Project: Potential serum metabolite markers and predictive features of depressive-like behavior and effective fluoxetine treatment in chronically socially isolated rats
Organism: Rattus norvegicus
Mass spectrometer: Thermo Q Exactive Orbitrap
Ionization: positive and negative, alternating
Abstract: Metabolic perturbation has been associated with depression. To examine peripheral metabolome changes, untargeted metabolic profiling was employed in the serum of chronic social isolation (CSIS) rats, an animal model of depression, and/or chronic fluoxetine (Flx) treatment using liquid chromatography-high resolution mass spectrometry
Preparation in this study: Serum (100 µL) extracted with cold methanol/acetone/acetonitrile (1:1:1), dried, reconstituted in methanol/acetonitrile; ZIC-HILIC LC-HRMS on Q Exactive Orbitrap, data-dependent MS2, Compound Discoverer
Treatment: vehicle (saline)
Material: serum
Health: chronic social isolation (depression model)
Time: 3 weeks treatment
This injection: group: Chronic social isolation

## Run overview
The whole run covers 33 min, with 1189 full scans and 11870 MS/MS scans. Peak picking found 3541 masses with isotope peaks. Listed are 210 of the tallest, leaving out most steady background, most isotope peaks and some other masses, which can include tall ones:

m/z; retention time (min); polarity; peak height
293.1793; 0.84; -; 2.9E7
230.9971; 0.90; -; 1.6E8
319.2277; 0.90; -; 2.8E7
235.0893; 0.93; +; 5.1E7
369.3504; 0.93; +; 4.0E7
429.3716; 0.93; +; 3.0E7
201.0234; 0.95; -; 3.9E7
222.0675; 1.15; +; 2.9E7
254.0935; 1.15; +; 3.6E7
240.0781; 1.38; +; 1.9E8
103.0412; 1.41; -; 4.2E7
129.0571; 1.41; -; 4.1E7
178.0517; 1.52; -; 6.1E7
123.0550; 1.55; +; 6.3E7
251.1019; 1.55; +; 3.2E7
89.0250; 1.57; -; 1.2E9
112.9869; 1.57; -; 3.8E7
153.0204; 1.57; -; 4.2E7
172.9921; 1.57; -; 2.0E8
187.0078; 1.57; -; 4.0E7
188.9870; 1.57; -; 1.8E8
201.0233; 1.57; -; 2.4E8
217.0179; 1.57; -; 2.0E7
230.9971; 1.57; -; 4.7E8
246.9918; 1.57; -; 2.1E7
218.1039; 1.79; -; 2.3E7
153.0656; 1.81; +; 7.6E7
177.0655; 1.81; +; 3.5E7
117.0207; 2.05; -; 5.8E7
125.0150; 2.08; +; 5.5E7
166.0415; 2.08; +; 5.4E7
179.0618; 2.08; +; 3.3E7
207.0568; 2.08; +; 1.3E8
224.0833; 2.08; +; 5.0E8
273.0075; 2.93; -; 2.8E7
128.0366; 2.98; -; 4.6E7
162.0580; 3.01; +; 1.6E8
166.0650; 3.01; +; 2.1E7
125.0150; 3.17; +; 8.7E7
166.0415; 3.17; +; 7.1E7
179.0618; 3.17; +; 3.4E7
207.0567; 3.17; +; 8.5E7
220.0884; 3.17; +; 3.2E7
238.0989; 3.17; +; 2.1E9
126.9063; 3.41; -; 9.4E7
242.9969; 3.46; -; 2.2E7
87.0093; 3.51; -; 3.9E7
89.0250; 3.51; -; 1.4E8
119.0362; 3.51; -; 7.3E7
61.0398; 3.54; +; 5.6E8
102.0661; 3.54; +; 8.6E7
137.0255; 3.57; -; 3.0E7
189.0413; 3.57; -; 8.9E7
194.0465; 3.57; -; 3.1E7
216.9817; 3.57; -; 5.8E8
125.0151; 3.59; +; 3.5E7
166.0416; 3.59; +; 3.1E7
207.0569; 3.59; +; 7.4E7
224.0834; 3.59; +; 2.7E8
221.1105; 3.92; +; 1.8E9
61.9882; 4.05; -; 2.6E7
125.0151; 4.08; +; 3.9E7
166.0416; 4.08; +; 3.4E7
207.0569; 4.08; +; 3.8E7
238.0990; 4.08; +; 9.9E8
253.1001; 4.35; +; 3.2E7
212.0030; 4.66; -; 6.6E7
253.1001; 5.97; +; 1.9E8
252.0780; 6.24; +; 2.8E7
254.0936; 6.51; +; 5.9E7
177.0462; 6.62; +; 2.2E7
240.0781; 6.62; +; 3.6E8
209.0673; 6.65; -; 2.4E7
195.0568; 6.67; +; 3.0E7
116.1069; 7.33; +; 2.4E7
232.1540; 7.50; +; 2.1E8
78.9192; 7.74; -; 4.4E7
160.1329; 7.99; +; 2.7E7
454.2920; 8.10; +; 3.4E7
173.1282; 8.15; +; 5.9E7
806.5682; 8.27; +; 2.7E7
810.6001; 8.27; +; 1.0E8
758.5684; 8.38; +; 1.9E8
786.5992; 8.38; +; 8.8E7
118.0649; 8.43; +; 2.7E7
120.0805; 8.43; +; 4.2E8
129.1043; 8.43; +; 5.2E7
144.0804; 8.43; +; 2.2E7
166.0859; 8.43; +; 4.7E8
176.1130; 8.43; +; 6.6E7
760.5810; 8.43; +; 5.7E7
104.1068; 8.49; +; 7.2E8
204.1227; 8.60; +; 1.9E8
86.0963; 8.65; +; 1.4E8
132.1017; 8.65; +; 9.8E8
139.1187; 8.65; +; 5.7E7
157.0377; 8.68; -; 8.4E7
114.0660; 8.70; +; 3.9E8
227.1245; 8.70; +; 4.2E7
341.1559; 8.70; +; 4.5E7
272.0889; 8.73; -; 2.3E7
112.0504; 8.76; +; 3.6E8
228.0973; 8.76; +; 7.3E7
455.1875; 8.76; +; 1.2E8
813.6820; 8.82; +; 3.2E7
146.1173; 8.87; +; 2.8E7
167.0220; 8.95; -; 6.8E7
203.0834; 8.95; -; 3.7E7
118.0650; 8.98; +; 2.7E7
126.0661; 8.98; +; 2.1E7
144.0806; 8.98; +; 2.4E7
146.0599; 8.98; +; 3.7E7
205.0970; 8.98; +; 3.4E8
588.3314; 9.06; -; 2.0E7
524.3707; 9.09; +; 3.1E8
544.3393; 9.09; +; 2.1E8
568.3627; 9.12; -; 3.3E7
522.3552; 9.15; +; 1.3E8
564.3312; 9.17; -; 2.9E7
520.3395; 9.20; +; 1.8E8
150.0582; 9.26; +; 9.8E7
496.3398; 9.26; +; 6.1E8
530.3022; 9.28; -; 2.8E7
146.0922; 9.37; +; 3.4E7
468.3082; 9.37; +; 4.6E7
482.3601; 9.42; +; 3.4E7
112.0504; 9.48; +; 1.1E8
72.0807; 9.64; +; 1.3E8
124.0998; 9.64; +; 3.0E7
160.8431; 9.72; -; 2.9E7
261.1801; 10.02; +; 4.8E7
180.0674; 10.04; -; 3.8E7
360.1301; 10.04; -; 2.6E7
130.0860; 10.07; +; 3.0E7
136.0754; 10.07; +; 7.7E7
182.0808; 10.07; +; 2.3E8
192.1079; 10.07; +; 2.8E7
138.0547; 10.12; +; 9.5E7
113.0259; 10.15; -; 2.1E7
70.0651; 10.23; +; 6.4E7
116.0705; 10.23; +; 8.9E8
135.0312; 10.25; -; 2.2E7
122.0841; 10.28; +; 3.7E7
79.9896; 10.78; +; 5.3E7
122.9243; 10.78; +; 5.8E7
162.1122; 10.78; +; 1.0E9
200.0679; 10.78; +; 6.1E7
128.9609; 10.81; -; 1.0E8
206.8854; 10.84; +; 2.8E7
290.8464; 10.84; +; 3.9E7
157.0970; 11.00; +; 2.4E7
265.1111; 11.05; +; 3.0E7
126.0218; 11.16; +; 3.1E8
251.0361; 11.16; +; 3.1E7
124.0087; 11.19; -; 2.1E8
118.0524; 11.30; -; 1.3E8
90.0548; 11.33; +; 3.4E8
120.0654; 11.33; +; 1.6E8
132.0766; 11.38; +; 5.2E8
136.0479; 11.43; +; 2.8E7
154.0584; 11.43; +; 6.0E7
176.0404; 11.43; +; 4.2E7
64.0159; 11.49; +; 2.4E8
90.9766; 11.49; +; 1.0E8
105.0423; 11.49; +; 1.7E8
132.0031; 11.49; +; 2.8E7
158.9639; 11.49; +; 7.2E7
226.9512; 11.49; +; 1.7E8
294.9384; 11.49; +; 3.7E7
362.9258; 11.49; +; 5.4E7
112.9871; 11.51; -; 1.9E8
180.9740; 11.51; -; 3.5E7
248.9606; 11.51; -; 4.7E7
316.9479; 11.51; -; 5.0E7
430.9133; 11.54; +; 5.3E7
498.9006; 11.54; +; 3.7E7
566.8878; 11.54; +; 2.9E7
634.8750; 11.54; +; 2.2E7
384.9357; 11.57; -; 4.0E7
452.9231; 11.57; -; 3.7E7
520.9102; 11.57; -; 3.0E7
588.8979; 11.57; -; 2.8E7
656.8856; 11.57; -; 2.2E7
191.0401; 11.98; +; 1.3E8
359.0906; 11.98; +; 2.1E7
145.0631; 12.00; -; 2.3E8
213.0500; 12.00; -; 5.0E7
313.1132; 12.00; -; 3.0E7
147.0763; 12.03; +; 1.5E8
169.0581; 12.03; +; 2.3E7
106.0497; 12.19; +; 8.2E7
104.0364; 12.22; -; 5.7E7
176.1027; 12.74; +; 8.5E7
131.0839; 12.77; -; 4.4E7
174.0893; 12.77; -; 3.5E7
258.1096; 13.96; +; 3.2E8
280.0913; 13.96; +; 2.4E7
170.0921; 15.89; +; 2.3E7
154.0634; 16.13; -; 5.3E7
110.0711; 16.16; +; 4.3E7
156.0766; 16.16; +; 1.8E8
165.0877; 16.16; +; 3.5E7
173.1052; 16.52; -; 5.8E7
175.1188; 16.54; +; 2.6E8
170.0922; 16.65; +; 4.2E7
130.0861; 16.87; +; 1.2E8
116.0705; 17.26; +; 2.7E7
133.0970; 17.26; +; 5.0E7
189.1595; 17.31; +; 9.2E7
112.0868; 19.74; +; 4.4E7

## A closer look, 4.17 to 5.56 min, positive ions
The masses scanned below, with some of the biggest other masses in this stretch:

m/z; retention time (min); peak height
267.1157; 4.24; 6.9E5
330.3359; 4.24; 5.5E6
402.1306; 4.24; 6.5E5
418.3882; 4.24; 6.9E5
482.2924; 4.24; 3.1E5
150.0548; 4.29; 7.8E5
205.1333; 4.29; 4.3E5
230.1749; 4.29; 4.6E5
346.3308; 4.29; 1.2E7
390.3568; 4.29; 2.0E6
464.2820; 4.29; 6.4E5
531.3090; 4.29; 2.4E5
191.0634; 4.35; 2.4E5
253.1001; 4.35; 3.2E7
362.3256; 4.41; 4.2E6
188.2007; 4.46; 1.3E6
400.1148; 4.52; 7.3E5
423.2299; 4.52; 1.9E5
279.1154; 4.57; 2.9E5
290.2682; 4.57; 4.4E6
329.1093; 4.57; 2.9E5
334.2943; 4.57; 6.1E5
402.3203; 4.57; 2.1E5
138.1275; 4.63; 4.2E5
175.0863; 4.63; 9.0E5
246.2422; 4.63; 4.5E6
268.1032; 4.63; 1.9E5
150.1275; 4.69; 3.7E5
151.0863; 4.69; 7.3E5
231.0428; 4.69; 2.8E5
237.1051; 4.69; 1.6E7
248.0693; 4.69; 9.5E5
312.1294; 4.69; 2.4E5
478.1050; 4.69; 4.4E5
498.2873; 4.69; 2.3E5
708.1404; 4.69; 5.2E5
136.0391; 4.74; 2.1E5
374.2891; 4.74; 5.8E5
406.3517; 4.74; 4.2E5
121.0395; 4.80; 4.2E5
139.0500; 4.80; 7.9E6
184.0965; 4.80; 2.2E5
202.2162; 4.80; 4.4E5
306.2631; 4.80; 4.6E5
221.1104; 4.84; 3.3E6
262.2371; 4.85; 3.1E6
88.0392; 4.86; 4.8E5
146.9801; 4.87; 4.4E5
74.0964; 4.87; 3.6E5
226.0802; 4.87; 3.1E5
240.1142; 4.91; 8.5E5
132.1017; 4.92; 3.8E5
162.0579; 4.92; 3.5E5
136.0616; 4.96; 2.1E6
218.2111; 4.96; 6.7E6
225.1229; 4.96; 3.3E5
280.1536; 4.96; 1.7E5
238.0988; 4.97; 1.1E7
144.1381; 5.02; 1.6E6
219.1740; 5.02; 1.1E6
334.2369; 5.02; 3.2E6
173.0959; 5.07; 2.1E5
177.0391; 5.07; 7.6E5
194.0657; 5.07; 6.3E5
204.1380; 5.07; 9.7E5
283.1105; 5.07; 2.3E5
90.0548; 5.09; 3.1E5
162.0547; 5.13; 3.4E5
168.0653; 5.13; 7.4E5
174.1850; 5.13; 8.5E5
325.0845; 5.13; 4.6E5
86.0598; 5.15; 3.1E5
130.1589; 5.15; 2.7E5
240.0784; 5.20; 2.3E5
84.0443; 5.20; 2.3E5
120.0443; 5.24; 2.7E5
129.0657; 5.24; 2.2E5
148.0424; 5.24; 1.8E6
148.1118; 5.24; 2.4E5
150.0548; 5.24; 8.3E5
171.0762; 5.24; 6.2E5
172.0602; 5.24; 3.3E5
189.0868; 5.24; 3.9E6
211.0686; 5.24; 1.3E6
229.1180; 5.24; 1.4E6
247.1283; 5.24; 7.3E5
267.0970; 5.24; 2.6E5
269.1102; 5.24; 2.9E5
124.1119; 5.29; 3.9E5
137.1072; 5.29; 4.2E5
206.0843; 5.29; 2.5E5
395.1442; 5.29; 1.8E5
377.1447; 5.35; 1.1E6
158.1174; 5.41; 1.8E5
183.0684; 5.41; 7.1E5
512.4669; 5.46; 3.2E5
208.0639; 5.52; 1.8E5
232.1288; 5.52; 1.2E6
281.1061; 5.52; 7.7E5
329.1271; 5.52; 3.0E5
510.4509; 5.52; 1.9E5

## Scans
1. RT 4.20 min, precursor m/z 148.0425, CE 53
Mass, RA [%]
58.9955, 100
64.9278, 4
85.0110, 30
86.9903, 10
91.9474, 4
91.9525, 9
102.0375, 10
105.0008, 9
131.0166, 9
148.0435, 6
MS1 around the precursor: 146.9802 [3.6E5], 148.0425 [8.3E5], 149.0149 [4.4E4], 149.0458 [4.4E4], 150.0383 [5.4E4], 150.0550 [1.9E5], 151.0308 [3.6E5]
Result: The ion is C5H10NO2S+. Likely class: Carboxylic acids and derivatives.
Assigned peaks: 58.9955 C2H3S+ (C3H7NO2 lost) | 85.0110 C4H5S+ (CH5NO2 lost) | 86.9903 C3H3OS+ (C2H7NO lost) | 102.0375 C4H8NS+ (CH2O2 lost) | 105.0008 C3H5O2S+ (C2H5N lost) | 131.0166 C5H7O2S+ (NH3 lost) | 148.0435 C5H10NO2S+ precursor

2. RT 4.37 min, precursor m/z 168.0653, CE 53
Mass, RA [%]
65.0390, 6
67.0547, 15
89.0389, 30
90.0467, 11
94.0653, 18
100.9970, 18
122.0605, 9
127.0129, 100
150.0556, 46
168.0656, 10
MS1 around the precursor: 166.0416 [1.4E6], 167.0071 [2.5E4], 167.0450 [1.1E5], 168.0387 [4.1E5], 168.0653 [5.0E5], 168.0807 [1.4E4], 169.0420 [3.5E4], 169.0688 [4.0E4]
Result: [M+H]+ of C8H9NO3, probably Pyridoxal, Cc1ncc(CO)c(C=O)c1O. Likely class: Pyridines and derivatives.
Assigned peaks: 65.0390 C5H5+ | 67.0547 C5H7+ | 89.0389 C7H5+ (CH5NO3 lost) | 90.0467 C7H6+• | 94.0653 C6H8N+ (C2H2O3 lost) | 122.0605 C7H8NO+ (CH2O2 lost) | 150.0556 C8H8NO2+ (H2O lost) | 168.0656 C8H10NO3+ precursor
Candidates for C8H9NO3 [M+H]+, with the chance of each: Pyridoxal, Cc1ncc(CO)c(C=O)c1O 0.75 | not listed 0.25

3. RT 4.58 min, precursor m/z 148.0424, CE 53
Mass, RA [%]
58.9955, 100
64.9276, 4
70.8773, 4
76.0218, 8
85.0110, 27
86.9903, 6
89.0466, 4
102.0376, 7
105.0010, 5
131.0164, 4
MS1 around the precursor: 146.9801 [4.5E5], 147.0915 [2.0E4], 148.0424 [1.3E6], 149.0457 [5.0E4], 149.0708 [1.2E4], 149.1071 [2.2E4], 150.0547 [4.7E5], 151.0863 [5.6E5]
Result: The ion is C5H10NO2S+.
Assigned peaks: 58.9955 C2H3S+ (C3H7NO2 lost) | 76.0218 C2H6NS+ (C3H4O2 lost) | 85.0110 C4H5S+ (CH5NO2 lost) | 86.9903 C3H3OS+ (C2H7NO lost) | 102.0376 C4H8NS+ (CH2O2 lost) | 105.0010 C3H5O2S+ (C2H5N lost)

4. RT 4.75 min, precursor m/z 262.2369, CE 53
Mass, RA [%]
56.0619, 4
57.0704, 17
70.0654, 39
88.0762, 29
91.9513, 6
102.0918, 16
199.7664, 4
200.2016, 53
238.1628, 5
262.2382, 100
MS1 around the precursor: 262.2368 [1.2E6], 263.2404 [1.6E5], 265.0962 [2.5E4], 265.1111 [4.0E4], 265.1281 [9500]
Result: Tentatively 2-[2-(2-hydroxyethoxy)ethyl-octylamino]ethanol, CCCCCCCCN(CCO)CCOCCO (C14H31NO3, [M+H]+).
Assigned peaks: 57.0704 C4H9+ | 70.0654 C4H8N+ | 88.0762 C4H10NO+ | 102.0918 C5H12NO+ | 200.2016 C12H26NO+ (C2H6O2 lost) | 262.2382 C14H32NO3+ precursor
Candidates for C14H31NO3 [M+H]+, with the chance of each: 2-[2-(2-hydroxyethoxy)ethyl-octylamino]ethanol, CCCCCCCCN(CCO)CCOCCO 0.68 | not listed 0.32

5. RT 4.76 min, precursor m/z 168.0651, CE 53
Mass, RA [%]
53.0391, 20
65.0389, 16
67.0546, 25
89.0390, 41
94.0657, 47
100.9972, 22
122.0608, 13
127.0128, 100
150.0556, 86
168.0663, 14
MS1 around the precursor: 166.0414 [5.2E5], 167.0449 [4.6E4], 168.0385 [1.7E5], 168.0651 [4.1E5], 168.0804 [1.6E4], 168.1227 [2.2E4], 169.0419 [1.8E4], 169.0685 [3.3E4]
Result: [M+H]+ of C8H9NO3, probably Pyridoxal, Cc1ncc(CO)c(C=O)c1O. Likely class: Pyridines and derivatives.
Assigned peaks: 53.0391 C4H5+ | 65.0389 C5H5+ | 67.0546 C5H7+ | 89.0390 C7H5+ (CH5NO3 lost) | 94.0657 C6H8N+ (C2H2O3 lost) | 122.0608 C7H8NO+ (CH2O2 lost) | 150.0556 C8H8NO2+ (H2O lost) | 168.0663 C8H10NO3+ precursor
Candidates for C8H9NO3 [M+H]+, with the chance of each: Pyridoxal, Cc1ncc(CO)c(C=O)c1O 0.75 | not listed 0.25

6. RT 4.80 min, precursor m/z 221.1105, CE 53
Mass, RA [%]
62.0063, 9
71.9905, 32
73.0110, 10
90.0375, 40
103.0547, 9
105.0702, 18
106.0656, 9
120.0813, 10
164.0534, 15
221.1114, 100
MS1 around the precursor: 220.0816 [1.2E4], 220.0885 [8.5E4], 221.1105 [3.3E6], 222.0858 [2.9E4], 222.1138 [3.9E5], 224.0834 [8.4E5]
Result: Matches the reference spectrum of Xylazine. Formula C12H16N2S, ion [M+H]+, structure C1CN=C(Nc2c(C)cccc2C)SC1.
Assigned peaks: 62.0063 CH4NS+ | 71.9905 C2H2NS+ | 73.0110 C3H5S+ | 90.0375 C3H8NS+ | 103.0547 C8H7+ | 105.0702 C8H9+ (piece *c1c(C)cccc1C) | 106.0656 C7H8N+ | 120.0813 C8H10N+ (piece *Nc1c(C)cccc1C) | 164.0534 C9H10NS+ (C3H7N lost) | 221.1114 C12H17N2S+ precursor

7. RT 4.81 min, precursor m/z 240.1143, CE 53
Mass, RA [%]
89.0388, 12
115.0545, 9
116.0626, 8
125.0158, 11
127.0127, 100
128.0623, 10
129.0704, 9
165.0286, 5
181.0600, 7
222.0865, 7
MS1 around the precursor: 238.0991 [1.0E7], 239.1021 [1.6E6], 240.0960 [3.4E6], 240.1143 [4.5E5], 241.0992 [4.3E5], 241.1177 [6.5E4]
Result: Unassigned. The spectrum may be mixed.

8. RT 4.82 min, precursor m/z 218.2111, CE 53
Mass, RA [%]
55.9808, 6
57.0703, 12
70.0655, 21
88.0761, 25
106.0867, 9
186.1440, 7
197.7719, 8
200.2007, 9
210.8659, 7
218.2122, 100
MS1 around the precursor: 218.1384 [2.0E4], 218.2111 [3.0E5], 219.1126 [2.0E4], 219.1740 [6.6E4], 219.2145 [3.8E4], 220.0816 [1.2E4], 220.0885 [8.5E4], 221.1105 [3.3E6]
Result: The ion is C12H28NO2+.
Assigned peaks: 57.0703 C4H9+ | 200.2007 C12H26NO+ (H2O lost) | 218.2122 C12H28NO2+ precursor

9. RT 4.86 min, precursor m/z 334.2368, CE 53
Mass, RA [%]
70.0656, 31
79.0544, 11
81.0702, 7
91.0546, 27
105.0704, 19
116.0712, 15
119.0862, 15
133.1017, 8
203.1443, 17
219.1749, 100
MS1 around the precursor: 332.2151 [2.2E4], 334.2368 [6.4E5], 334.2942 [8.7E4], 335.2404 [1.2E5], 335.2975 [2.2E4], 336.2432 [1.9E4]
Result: Tentative composition C20H32NO3+.
Assigned peaks: 70.0656 C4H8N+ | 79.0544 C6H7+ | 81.0702 C6H9+ | 91.0546 C7H7+ | 105.0704 C8H9+ | 116.0712 C5H10NO2+ | 119.0862 C9H11+ | 133.1017 C10H13+ | 203.1443 C14H19O+ | 219.1749 C15H23O+

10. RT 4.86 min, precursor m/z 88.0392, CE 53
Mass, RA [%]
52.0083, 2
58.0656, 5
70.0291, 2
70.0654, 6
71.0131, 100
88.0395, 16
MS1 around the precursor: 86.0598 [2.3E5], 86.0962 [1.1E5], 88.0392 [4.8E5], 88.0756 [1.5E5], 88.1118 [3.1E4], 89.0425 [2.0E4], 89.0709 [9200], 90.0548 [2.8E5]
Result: The ion is C3H6NO2+.
Assigned peaks: 71.0131 C3H3O2+ (NH3 lost) | 88.0395 C3H6NO2+ precursor

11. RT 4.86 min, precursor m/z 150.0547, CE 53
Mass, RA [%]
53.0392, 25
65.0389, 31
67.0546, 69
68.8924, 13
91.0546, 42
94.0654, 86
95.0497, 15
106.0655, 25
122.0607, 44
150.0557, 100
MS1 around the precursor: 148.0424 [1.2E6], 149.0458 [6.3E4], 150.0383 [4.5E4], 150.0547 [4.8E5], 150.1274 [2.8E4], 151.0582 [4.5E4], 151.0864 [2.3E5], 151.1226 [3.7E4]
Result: The ion is C8H8NO2+.
Assigned peaks: 53.0392 C4H5+ (C4H3NO2 lost) | 65.0389 C5H5+ (C3H3NO2 lost) | 67.0546 C5H7+ (C3HNO2 lost) | 91.0546 C7H7+ (CHNO2 lost) | 94.0654 C6H8N+ (C2O2 lost) | 95.0497 C6H7O+ (C2HNO lost) | 106.0655 C7H8N+ (CO2 lost) | 122.0607 C7H8NO+ (CO lost) | 150.0557 C8H8NO2+ precursor

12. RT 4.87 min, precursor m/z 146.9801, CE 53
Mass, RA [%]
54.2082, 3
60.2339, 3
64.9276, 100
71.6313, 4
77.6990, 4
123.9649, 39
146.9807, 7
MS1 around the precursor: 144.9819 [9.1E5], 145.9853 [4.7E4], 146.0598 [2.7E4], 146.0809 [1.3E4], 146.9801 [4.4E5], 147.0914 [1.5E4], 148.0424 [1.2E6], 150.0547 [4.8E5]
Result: Likely inorganic or metal-containing ion.

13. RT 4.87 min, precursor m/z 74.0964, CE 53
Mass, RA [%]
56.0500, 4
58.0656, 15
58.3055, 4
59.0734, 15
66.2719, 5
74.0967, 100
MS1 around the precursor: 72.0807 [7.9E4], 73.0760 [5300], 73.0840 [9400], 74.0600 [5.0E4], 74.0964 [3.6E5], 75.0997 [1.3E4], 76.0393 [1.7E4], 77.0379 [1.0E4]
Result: The ion is C4H12N+. Likely class: Organonitrogen compounds.
Assigned peaks: 58.0656 C3H8N+ (CH4 lost) | 74.0967 C4H12N+ precursor

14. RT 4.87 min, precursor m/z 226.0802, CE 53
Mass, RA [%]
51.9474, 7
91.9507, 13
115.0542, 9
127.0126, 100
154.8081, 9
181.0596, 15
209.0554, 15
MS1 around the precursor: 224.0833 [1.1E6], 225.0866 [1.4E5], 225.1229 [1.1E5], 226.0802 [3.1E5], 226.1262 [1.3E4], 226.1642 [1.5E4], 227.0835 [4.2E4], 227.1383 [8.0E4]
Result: The ion is C12H15ClNO+. What was isolated is the M+2 isotope of that ion.

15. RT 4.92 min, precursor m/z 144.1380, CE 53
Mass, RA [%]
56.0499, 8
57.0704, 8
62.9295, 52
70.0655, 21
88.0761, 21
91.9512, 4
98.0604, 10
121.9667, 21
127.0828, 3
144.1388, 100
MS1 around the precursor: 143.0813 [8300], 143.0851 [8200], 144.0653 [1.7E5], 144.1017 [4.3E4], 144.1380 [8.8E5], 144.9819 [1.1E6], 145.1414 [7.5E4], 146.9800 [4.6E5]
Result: Ion C8H18NO+, likely [M+H]+ of C8H17NO; structure open.

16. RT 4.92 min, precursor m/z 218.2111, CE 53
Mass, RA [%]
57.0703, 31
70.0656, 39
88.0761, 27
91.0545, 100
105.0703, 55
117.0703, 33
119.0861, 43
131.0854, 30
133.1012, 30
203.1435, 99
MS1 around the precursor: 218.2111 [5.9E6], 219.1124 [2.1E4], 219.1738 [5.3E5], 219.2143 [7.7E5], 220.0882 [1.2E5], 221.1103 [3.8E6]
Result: The ion is C12H28NO2+.

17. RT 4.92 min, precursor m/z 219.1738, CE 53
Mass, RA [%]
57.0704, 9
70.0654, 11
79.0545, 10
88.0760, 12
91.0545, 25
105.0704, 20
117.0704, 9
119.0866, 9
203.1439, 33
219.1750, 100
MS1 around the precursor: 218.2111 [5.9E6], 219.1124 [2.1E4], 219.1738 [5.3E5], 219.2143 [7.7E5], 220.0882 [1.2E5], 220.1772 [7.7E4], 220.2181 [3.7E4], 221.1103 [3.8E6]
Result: No confident match or formula. The spectrum may be mixed.

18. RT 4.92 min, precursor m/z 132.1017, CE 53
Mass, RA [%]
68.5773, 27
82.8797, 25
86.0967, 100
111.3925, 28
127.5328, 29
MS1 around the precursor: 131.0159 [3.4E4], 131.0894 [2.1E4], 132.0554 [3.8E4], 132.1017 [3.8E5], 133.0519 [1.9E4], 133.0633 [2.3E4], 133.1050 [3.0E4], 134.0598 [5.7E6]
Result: The ion is C6H14NO2+. A better scan would help confirm this. Some main peaks are unassigned, so the spectrum may be mixed.

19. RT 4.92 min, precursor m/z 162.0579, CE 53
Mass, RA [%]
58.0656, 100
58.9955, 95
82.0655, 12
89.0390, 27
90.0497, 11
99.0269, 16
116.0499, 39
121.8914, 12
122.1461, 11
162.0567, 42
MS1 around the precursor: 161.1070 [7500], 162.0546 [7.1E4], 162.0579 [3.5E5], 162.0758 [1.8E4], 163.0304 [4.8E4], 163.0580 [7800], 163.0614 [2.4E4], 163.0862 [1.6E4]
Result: Ion C6H12NO2S+, likely [M+H]+ of C6H11NO2S; structure open.
Assigned peaks: 58.0656 C3H8N+ | 58.9955 C2H3S+ | 82.0655 C5H8N+ (CH4O2S lost) | 99.0269 C5H7S+ (CH5NO2 lost)
Candidates for C6H11NO2S [M+H]+, with the chance of each: CC1(C)NC(C(=O)O)CS1 0.29 | 2-ethyl-1,3-thiazolidine-4-carboxylic acid, CCC1NC(C(=O)O)CS1 0.24 | 6-methylthiomorpholine-3-carboxylic acid, CC1CNC(C(=O)O)CS1 0.04 | not listed 0.43

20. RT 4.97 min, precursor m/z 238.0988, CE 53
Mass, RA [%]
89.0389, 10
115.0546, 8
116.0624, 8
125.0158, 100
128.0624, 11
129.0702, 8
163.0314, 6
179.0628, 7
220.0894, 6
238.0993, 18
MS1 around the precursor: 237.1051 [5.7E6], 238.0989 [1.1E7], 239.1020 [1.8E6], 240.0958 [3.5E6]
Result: [M+H]+, C13H16ClNO, c1cccc(C2(NC)CCCCC2=O)c1Cl, Ketamine [level 2]. Class: Benzenoids / Benzene and substituted derivatives.
Assigned peaks: 89.0389 C7H5+ | 115.0546 C9H7+ | 125.0158 C7H6Cl+ chlorobenzyl | 128.0624 C10H8+• | 129.0702 C10H9+ | 163.0314 C10H8Cl+ (C3H9NO lost) | 238.0993 C13H17ClNO+ precursor

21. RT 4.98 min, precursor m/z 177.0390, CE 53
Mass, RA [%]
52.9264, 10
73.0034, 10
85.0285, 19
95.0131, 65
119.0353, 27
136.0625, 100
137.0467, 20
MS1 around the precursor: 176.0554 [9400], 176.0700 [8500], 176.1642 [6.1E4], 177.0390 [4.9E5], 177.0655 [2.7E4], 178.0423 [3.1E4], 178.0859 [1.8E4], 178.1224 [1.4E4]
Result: Ion C6H9O6+, likely [M+H]+ of C6H8O6; structure open. Some main peaks are unassigned, so the spectrum may be mixed.

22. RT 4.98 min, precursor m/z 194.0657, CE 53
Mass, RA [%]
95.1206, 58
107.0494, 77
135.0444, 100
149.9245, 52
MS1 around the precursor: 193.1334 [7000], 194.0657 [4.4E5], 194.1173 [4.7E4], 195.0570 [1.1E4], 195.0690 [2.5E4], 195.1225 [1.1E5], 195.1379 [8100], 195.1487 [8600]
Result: Tentative composition C6H12NO6+. Some main peaks are unassigned, so the spectrum may be mixed.

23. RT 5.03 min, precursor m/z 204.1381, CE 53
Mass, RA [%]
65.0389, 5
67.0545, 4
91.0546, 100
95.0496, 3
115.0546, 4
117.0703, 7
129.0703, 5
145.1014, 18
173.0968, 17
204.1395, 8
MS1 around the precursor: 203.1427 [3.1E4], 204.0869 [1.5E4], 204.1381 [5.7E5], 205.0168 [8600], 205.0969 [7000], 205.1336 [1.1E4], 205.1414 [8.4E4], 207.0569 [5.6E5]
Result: The ion is C13H18NO+.
Assigned peaks: 65.0389 C5H5+ | 91.0546 C7H7+ | 115.0546 C9H7+ (C4H11NO lost) | 117.0703 C9H9+ (C4H9NO lost) | 129.0703 C10H9+ (C3H9NO lost) | 145.1014 C11H13+ (C2H5NO lost) | 173.0968 C12H13O+ (CH5N lost) | 204.1395 C13H18NO+ precursor

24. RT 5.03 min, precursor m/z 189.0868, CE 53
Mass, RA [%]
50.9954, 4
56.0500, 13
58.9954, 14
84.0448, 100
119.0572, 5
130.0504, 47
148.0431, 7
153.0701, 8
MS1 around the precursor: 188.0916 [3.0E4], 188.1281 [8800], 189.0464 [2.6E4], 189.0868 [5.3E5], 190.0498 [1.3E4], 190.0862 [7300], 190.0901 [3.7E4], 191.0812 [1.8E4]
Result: Tentatively Aceglutamide, CC(=O)NC(CCC(N)=O)C(=O)O (C7H12N2O4, [M+H]+). Likely class: Carboxylic acids and derivatives.
Assigned peaks: 56.0500 C3H6N+ | 84.0448 C4H6NO+ | 130.0504 C5H8NO3+ (C2H5NO lost)
Candidates for C7H12N2O4 [M+H]+, with the chance of each: Aceglutamide, CC(=O)NC(CCC(N)=O)C(=O)O 0.66 | not listed 0.34

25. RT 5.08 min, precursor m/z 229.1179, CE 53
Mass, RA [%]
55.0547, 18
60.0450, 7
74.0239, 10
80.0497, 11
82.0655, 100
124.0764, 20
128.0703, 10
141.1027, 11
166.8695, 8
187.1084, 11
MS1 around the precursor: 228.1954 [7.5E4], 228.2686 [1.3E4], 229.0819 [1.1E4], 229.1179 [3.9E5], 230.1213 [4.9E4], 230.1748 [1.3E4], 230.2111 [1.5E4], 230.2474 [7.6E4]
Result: The ion is C10H17N2O4+. Likely class: Carboxylic acids and derivatives.
Assigned peaks: 55.0547 C4H7+ | 60.0450 C2H6NO+ | 74.0239 C2H4NO2+ | 80.0497 C5H6N+ | 82.0655 C5H8N+ | 124.0764 C7H10NO+ | 128.0703 C6H10NO2+ | 141.1027 C7H13N2O+ (C3H4O3 lost) | 187.1084 C8H15N2O3+ (C2H2O lost)

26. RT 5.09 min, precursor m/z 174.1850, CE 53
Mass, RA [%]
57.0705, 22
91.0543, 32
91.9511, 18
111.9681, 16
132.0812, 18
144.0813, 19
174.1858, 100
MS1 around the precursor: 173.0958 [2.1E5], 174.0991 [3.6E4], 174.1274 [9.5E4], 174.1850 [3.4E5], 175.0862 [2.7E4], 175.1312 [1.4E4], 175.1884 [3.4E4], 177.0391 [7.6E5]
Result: The ion is C10H24NO+.

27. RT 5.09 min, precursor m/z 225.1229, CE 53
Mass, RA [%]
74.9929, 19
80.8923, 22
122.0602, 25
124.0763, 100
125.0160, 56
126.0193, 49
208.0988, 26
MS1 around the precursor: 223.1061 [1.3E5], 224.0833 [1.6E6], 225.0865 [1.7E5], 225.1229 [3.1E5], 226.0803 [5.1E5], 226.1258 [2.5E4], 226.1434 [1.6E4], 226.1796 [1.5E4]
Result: The ion is C11H17N2O3+.
Assigned peaks: 122.0602 C7H8NO+ | 124.0763 C7H10NO+ | 126.0193 C5H4NO3+ (C6H13N lost)

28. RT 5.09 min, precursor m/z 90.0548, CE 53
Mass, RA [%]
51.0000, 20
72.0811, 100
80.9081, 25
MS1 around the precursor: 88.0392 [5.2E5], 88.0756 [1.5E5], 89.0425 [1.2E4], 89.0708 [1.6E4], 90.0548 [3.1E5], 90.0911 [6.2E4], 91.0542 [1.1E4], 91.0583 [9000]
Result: The ion is C3H8NO2+. Some main peaks are unassigned, so the spectrum may be mixed.

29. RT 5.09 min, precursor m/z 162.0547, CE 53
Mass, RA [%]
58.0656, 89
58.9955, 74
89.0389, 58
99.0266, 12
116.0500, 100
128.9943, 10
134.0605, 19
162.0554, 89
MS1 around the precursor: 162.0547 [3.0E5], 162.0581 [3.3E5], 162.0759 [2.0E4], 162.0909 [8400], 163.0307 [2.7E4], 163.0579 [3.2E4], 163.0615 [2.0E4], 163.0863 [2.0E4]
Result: Ion C9H8NO2+, likely [M+H]+ of C9H7NO2; structure open.
Assigned peaks: 89.0389 C7H5+ (C2H3NO2 lost) | 116.0500 C8H6N+ (CH2O2 lost) | 134.0605 C8H8NO+ (CO lost) | 162.0554 C9H8NO2+ precursor
Candidates for C9H7NO2 [M+H]+, with the chance of each: 2,8-Quinolinediol, O=c1ccc2cccc(O)c2[nH]1 0.16 | 2,4-Quinolinediol, Oc1cc(O)c2ccccc2n1 0.06 | 3-hydroxy-1H-quinolin-2-one, O=c1[nH]c2ccccc2cc1O 0.05 | not listed 0.73

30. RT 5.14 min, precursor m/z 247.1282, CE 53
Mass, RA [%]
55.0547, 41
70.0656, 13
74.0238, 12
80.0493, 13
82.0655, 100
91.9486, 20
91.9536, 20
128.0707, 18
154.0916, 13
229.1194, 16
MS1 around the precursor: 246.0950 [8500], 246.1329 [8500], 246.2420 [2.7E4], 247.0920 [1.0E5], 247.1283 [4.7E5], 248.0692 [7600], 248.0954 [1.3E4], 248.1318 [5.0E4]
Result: Ion C10H19N2O5+, likely [M+H]+ of C10H18N2O5; structure open.
Assigned peaks: 55.0547 C4H7+ | 70.0656 C4H8N+ | 74.0238 C2H4NO2+ | 80.0493 C5H6N+ | 82.0655 C5H8N+ | 128.0707 C6H10NO2+ | 229.1194 C10H17N2O4+ (H2O lost)

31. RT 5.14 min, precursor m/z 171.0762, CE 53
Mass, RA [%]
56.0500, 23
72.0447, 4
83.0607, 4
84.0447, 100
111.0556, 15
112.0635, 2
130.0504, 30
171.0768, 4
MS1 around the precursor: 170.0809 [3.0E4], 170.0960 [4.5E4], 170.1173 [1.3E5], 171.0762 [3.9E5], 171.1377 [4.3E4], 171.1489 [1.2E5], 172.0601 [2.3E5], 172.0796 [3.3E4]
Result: Comes out with scan 24, and together they fit one molecule, C7H12N2O4, as [M+H]+ there and [M+H-H2O]+ here. The ion is then C7H11N2O3+.
Assigned peaks: 56.0500 C3H6N+ | 84.0447 C4H6NO+ (C3H5NO2 lost) | 111.0556 C5H7N2O+ (C2H4O2 lost) | 130.0504 C5H8NO3+ (C2H3N lost) | 171.0768 C7H11N2O3+ precursor

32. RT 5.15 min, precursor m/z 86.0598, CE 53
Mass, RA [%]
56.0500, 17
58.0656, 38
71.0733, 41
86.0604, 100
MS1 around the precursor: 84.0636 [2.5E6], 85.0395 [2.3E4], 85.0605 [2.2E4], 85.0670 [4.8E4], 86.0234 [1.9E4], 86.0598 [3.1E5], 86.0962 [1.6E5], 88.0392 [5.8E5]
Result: Ion C4H8NO+, likely [M+H]+ of C4H7NO; structure open.
Assigned peaks: 56.0500 C3H6N+ (CH2O lost) | 58.0656 C3H8N+ (CO lost) | 86.0604 C4H8NO+ precursor
Candidates for C4H7NO [M+H]+, with the chance of each: 2-Pyrrolidinone, OC1=NCCC1 0.13 | 1-(aziridin-1-yl)ethanone, CC(=O)N1CC1 0.04 | not listed 0.83

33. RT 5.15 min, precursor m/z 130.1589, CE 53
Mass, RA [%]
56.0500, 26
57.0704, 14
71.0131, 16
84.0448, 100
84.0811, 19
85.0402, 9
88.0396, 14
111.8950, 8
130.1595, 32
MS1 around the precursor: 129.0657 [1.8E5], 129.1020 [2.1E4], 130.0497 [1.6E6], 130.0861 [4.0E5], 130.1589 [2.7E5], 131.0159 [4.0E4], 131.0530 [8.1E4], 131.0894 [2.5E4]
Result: Tentative composition C8H20N+. Some main peaks are unassigned, so the spectrum may be mixed. The spectrum may be mixed.

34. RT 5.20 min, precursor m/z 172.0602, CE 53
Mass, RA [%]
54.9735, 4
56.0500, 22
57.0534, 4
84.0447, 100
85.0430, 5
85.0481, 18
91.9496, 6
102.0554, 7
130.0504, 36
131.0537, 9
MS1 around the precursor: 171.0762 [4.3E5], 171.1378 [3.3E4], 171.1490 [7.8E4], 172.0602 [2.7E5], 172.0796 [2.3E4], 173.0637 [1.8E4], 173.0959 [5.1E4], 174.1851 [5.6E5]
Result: The ion is C7H10NO4+.
Assigned peaks: 56.0500 C3H6N+ | 84.0447 C4H6NO+ (C3H4O3 lost) | 102.0554 C4H8NO2+ (C3H2O2 lost) | 130.0504 C5H8NO3+ (C2H2O lost)
Candidates, with the chance of each: 1-acetyl-5-oxopyrrolidine-2-carboxylic acid, CC(=O)N1C(=O)CCC1C(=O)O as [M+H]+ 0.12 | N-acetyl-dl-glutamic acid, CC(=O)NC(CCC(=O)O)C(=O)O as [M+H-H2O]+ 0.03 | not listed 0.85

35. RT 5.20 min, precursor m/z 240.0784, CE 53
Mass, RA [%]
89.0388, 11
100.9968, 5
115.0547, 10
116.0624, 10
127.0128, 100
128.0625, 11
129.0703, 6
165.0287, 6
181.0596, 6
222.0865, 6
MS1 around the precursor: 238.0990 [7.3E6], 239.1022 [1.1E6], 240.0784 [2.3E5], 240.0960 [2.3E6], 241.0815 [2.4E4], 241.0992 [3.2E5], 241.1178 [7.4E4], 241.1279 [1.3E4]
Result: Not annotated. The spectrum may be mixed.

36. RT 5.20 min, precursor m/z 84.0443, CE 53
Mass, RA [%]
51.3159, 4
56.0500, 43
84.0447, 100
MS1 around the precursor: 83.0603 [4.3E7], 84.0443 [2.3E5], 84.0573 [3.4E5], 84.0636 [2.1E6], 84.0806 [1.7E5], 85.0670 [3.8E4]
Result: The ion is C4H6NO+. A better scan would help confirm this. The spectrum may be mixed.
Assigned peaks: 56.0500 C3H6N+ (CO lost) | 84.0447 C4H6NO+ precursor

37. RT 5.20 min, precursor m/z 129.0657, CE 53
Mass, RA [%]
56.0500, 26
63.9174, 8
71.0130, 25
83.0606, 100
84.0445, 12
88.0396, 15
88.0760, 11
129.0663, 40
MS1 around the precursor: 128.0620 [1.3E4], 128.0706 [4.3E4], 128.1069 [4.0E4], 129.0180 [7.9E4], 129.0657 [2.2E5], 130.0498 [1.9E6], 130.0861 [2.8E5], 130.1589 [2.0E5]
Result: The ion is C5H9N2O2+. Likely class: Carboxylic acids and derivatives.
Assigned peaks: 56.0500 C3H6N+ (C2H3NO2 lost) | 71.0130 C3H3O2+ (C2H6N2 lost) | 83.0606 C4H7N2+ (CH2O2 lost) | 84.0445 C4H6NO+ (CH3NO lost) | 88.0396 C3H6NO2+ (C2H3N lost) | 129.0663 C5H9N2O2+ precursor

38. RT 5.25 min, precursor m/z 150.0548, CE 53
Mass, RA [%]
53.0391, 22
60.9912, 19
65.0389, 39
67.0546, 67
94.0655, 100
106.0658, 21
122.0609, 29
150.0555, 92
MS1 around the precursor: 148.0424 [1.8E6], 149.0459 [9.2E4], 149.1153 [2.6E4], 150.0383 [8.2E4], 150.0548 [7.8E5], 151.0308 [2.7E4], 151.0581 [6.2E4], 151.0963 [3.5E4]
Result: [M+H-H2O]+, C8H9NO3, Oc1c(C)ncc(CO)c1C=O, Pyridoxal [level 2].
Assigned peaks: 53.0391 C4H5+ (C4H3NO2 lost) | 65.0389 C5H5+ (C3H3NO2 lost) | 67.0546 C5H7+ (C3HNO2 lost) | 94.0655 C6H8N+ (C2O2 lost) | 106.0658 C7H8N+ (CO2 lost) | 122.0609 C7H8NO+ (CO lost) | 150.0555 C8H8NO2+ precursor

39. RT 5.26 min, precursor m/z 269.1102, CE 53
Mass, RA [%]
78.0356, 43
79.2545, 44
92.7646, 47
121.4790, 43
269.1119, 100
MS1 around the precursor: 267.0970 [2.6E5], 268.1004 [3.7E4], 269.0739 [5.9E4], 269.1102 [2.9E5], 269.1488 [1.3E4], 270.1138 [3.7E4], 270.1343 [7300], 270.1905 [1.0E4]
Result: Comes out with scan 30, and together they fit one molecule, C10H18N2O5, as [M+H]+ there and [M+Na]+ here. That would make the ion C10H18N2NaO5+.

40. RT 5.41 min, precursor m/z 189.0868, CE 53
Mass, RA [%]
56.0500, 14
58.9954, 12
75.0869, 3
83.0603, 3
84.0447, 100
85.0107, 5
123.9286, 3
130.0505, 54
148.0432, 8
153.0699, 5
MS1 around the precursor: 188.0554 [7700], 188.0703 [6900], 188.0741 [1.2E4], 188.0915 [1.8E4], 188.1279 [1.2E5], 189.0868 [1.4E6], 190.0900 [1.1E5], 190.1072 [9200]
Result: [M+H]+ of C7H12N2O4; a weak lead is Aceglutamide, CC(=O)NC(CCC(N)=O)C(=O)O or something close to it.
Assigned peaks: 56.0500 C3H6N+ | 84.0447 C4H6NO+ | 130.0505 C5H8NO3+ (C2H5NO lost)
Candidates for C7H12N2O4 [M+H]+, with the chance of each: Aceglutamide, CC(=O)NC(CCC(N)=O)C(=O)O 0.48 | not listed 0.52

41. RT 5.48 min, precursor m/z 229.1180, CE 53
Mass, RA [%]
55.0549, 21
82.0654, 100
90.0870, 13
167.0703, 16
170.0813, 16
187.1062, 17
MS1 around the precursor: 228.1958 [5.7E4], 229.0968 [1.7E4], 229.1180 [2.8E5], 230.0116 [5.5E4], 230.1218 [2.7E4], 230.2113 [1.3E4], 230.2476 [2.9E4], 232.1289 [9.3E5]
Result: This mass peaks at the same time as that of scan 30, and the two masses fit one molecule, C10H18N2O5, as [M+H]+ there and [M+H-H2O]+ here. So this ion is probably C10H17N2O4+.
Assigned peaks: 55.0549 C4H7+ | 82.0654 C5H8N+ | 167.0703 C9H11O3+ (CH6N2O lost) | 170.0813 C8H12NO3+ (C2H5NO lost)

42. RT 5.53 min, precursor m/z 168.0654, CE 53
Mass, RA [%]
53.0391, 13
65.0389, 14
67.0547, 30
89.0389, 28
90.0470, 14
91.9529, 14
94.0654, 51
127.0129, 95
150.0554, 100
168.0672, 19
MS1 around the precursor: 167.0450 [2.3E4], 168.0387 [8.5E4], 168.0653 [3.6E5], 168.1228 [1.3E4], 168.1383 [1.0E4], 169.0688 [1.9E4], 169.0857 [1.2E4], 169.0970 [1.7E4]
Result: [M+H]+ of C8H9NO3, probably Pyridoxal, Cc1ncc(CO)c(C=O)c1O.
Assigned peaks: 53.0391 C4H5+ | 65.0389 C5H5+ | 67.0547 C5H7+ | 89.0389 C7H5+ (CH5NO3 lost) | 90.0470 C7H6+• | 94.0654 C6H8N+ (C2H2O3 lost) | 150.0554 C8H8NO2+ (H2O lost) | 168.0672 C8H10NO3+ precursor
Candidates for C8H9NO3 [M+H]+, with the chance of each: Pyridoxal, Cc1ncc(CO)c(C=O)c1O 0.74 | not listed 0.26

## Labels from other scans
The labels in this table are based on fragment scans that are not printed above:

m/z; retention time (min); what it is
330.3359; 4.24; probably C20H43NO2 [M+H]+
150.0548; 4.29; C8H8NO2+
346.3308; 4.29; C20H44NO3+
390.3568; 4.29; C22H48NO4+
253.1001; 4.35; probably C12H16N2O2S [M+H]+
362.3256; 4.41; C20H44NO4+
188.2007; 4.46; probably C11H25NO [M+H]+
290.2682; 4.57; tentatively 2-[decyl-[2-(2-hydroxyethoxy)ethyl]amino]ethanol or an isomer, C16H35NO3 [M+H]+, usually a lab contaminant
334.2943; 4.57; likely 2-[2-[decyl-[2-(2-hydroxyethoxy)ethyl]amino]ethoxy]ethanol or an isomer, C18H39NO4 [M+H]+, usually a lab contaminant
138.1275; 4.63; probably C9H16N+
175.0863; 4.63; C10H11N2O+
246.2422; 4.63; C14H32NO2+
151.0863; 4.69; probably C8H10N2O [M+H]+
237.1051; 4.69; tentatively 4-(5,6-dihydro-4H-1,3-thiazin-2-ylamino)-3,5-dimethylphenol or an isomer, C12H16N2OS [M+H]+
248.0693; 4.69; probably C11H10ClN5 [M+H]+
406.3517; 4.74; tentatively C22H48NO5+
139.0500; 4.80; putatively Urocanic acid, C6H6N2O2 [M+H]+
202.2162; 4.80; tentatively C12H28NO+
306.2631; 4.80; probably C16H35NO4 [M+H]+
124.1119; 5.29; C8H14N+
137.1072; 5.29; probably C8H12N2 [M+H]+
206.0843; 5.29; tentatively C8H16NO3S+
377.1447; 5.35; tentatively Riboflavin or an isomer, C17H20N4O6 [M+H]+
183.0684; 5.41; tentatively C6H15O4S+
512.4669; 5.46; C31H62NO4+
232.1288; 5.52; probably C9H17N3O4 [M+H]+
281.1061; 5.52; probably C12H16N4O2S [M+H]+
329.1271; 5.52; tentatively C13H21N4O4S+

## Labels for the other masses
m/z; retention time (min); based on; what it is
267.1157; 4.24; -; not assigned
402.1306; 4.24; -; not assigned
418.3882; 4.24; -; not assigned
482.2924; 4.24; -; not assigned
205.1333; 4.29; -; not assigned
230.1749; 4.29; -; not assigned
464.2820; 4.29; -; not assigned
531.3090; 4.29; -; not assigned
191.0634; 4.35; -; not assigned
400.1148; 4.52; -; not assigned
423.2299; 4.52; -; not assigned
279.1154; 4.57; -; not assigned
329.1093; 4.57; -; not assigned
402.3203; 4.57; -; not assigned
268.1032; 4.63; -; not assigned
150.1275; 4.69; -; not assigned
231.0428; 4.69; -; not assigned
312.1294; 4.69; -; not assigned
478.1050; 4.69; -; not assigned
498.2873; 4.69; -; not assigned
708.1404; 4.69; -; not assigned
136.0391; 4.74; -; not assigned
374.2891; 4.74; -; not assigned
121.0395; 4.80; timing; probably [M+H-H2O]+ of the molecule that gives 139.0500 (putatively Urocanic acid)
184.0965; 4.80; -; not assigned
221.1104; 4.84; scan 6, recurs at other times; putatively Xylazine, C12H16N2S [M+H]+ (perhaps background, or a peak's tail)
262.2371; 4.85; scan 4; tentatively 2-[2-(2-hydroxyethoxy)ethyl-octylamino]ethanol, C14H31NO3 [M+H]+, usually a lab contaminant
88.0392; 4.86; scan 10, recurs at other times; C3H6NO2+ (perhaps background, or a peak's tail)
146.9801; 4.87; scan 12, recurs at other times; probably an inorganic or metal-containing ion (perhaps background, or a peak's tail)
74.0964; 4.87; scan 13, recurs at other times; C4H12N+ (perhaps background, or a peak's tail)
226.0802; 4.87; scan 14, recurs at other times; perhaps an isotope peak of C12H15ClNO+ (perhaps background, or a peak's tail)
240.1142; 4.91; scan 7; not assigned
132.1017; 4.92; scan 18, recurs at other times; probably C6H14NO2+ (the spectrum may be mixed) (perhaps background, or a peak's tail)
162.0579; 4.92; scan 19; probably C6H11NO2S [M+H]+
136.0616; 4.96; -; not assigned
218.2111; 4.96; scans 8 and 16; C12H28NO2+
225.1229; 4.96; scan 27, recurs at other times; C11H17N2O3+ (perhaps background, or a peak's tail)
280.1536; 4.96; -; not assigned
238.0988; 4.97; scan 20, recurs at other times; putatively Ketamine, C13H16ClNO [M+H]+ (perhaps background, or a peak's tail)
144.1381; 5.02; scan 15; probably C8H17NO [M+H]+
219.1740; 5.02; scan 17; not assigned
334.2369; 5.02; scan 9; tentatively C20H32NO3+
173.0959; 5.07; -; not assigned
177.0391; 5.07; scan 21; probably C6H8O6 [M+H]+ (the spectrum may be mixed)
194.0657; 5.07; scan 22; tentatively C6H12NO6+ (the spectrum may be mixed)
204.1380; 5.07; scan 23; C13H18NO+
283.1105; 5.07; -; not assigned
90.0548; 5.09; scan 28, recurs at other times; probably C3H8NO2+ (the spectrum may be mixed) (perhaps background, or a peak's tail)
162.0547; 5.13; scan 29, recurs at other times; probably C9H7NO2 [M+H]+ (perhaps background, or a peak's tail)
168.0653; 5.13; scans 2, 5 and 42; likely Pyridoxal, C8H9NO3 [M+H]+
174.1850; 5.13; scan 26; probably C10H24NO+
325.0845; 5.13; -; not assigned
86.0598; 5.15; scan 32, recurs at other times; probably C4H7NO [M+H]+ (perhaps background, or a peak's tail)
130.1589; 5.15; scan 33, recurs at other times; tentatively C8H20N+ (the spectrum may be mixed) (perhaps background, or a peak's tail)
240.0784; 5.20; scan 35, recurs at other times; not assigned (perhaps background, or a peak's tail)
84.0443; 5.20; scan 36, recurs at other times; probably C4H6NO+ (the spectrum may be mixed) (perhaps background, or a peak's tail)
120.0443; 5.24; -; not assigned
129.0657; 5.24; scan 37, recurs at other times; C5H9N2O2+ (perhaps background, or a peak's tail)
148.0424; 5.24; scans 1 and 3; C5H10NO2S+
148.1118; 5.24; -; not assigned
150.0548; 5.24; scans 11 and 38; putatively Pyridoxal, C8H9NO3 [M+H-H2O]+
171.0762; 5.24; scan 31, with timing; probably [M+H-H2O]+ of the molecule that gives 189.0868 (tentatively Aceglutamide)
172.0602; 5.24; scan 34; C7H10NO4+
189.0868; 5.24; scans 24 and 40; tentatively Aceglutamide, C7H12N2O4 [M+H]+
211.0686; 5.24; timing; probably [M+Na]+ of the molecule that gives 189.0868 (tentatively Aceglutamide)
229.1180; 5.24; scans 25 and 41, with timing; probably [M+H-H2O]+ of the molecule that gives 247.1283 (C10H18N2O5)
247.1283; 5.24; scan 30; probably C10H18N2O5 [M+H]+
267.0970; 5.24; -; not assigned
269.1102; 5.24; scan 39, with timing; probably [M+Na]+ of the molecule that gives 247.1283 (C10H18N2O5)
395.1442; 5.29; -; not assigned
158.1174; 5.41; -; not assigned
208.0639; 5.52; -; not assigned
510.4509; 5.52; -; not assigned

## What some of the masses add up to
- At 4.80 min, 2 masses probably come from one molecule, putatively Urocanic acid (C6H6N2O2): 139.0500 [M+H]+ and 121.0395 [M+H-H2O]+.
- At 5.24 min, 3 masses probably come from one molecule, tentatively Aceglutamide (C7H12N2O4): 189.0868 [M+H]+, 211.0686 [M+Na]+ and 171.0762 [M+H-H2O]+.
- At 5.24 min, 3 masses probably come from one molecule, C10H18N2O5: 247.1283 [M+H]+, 269.1102 [M+Na]+ and 229.1180 [M+H-H2O]+.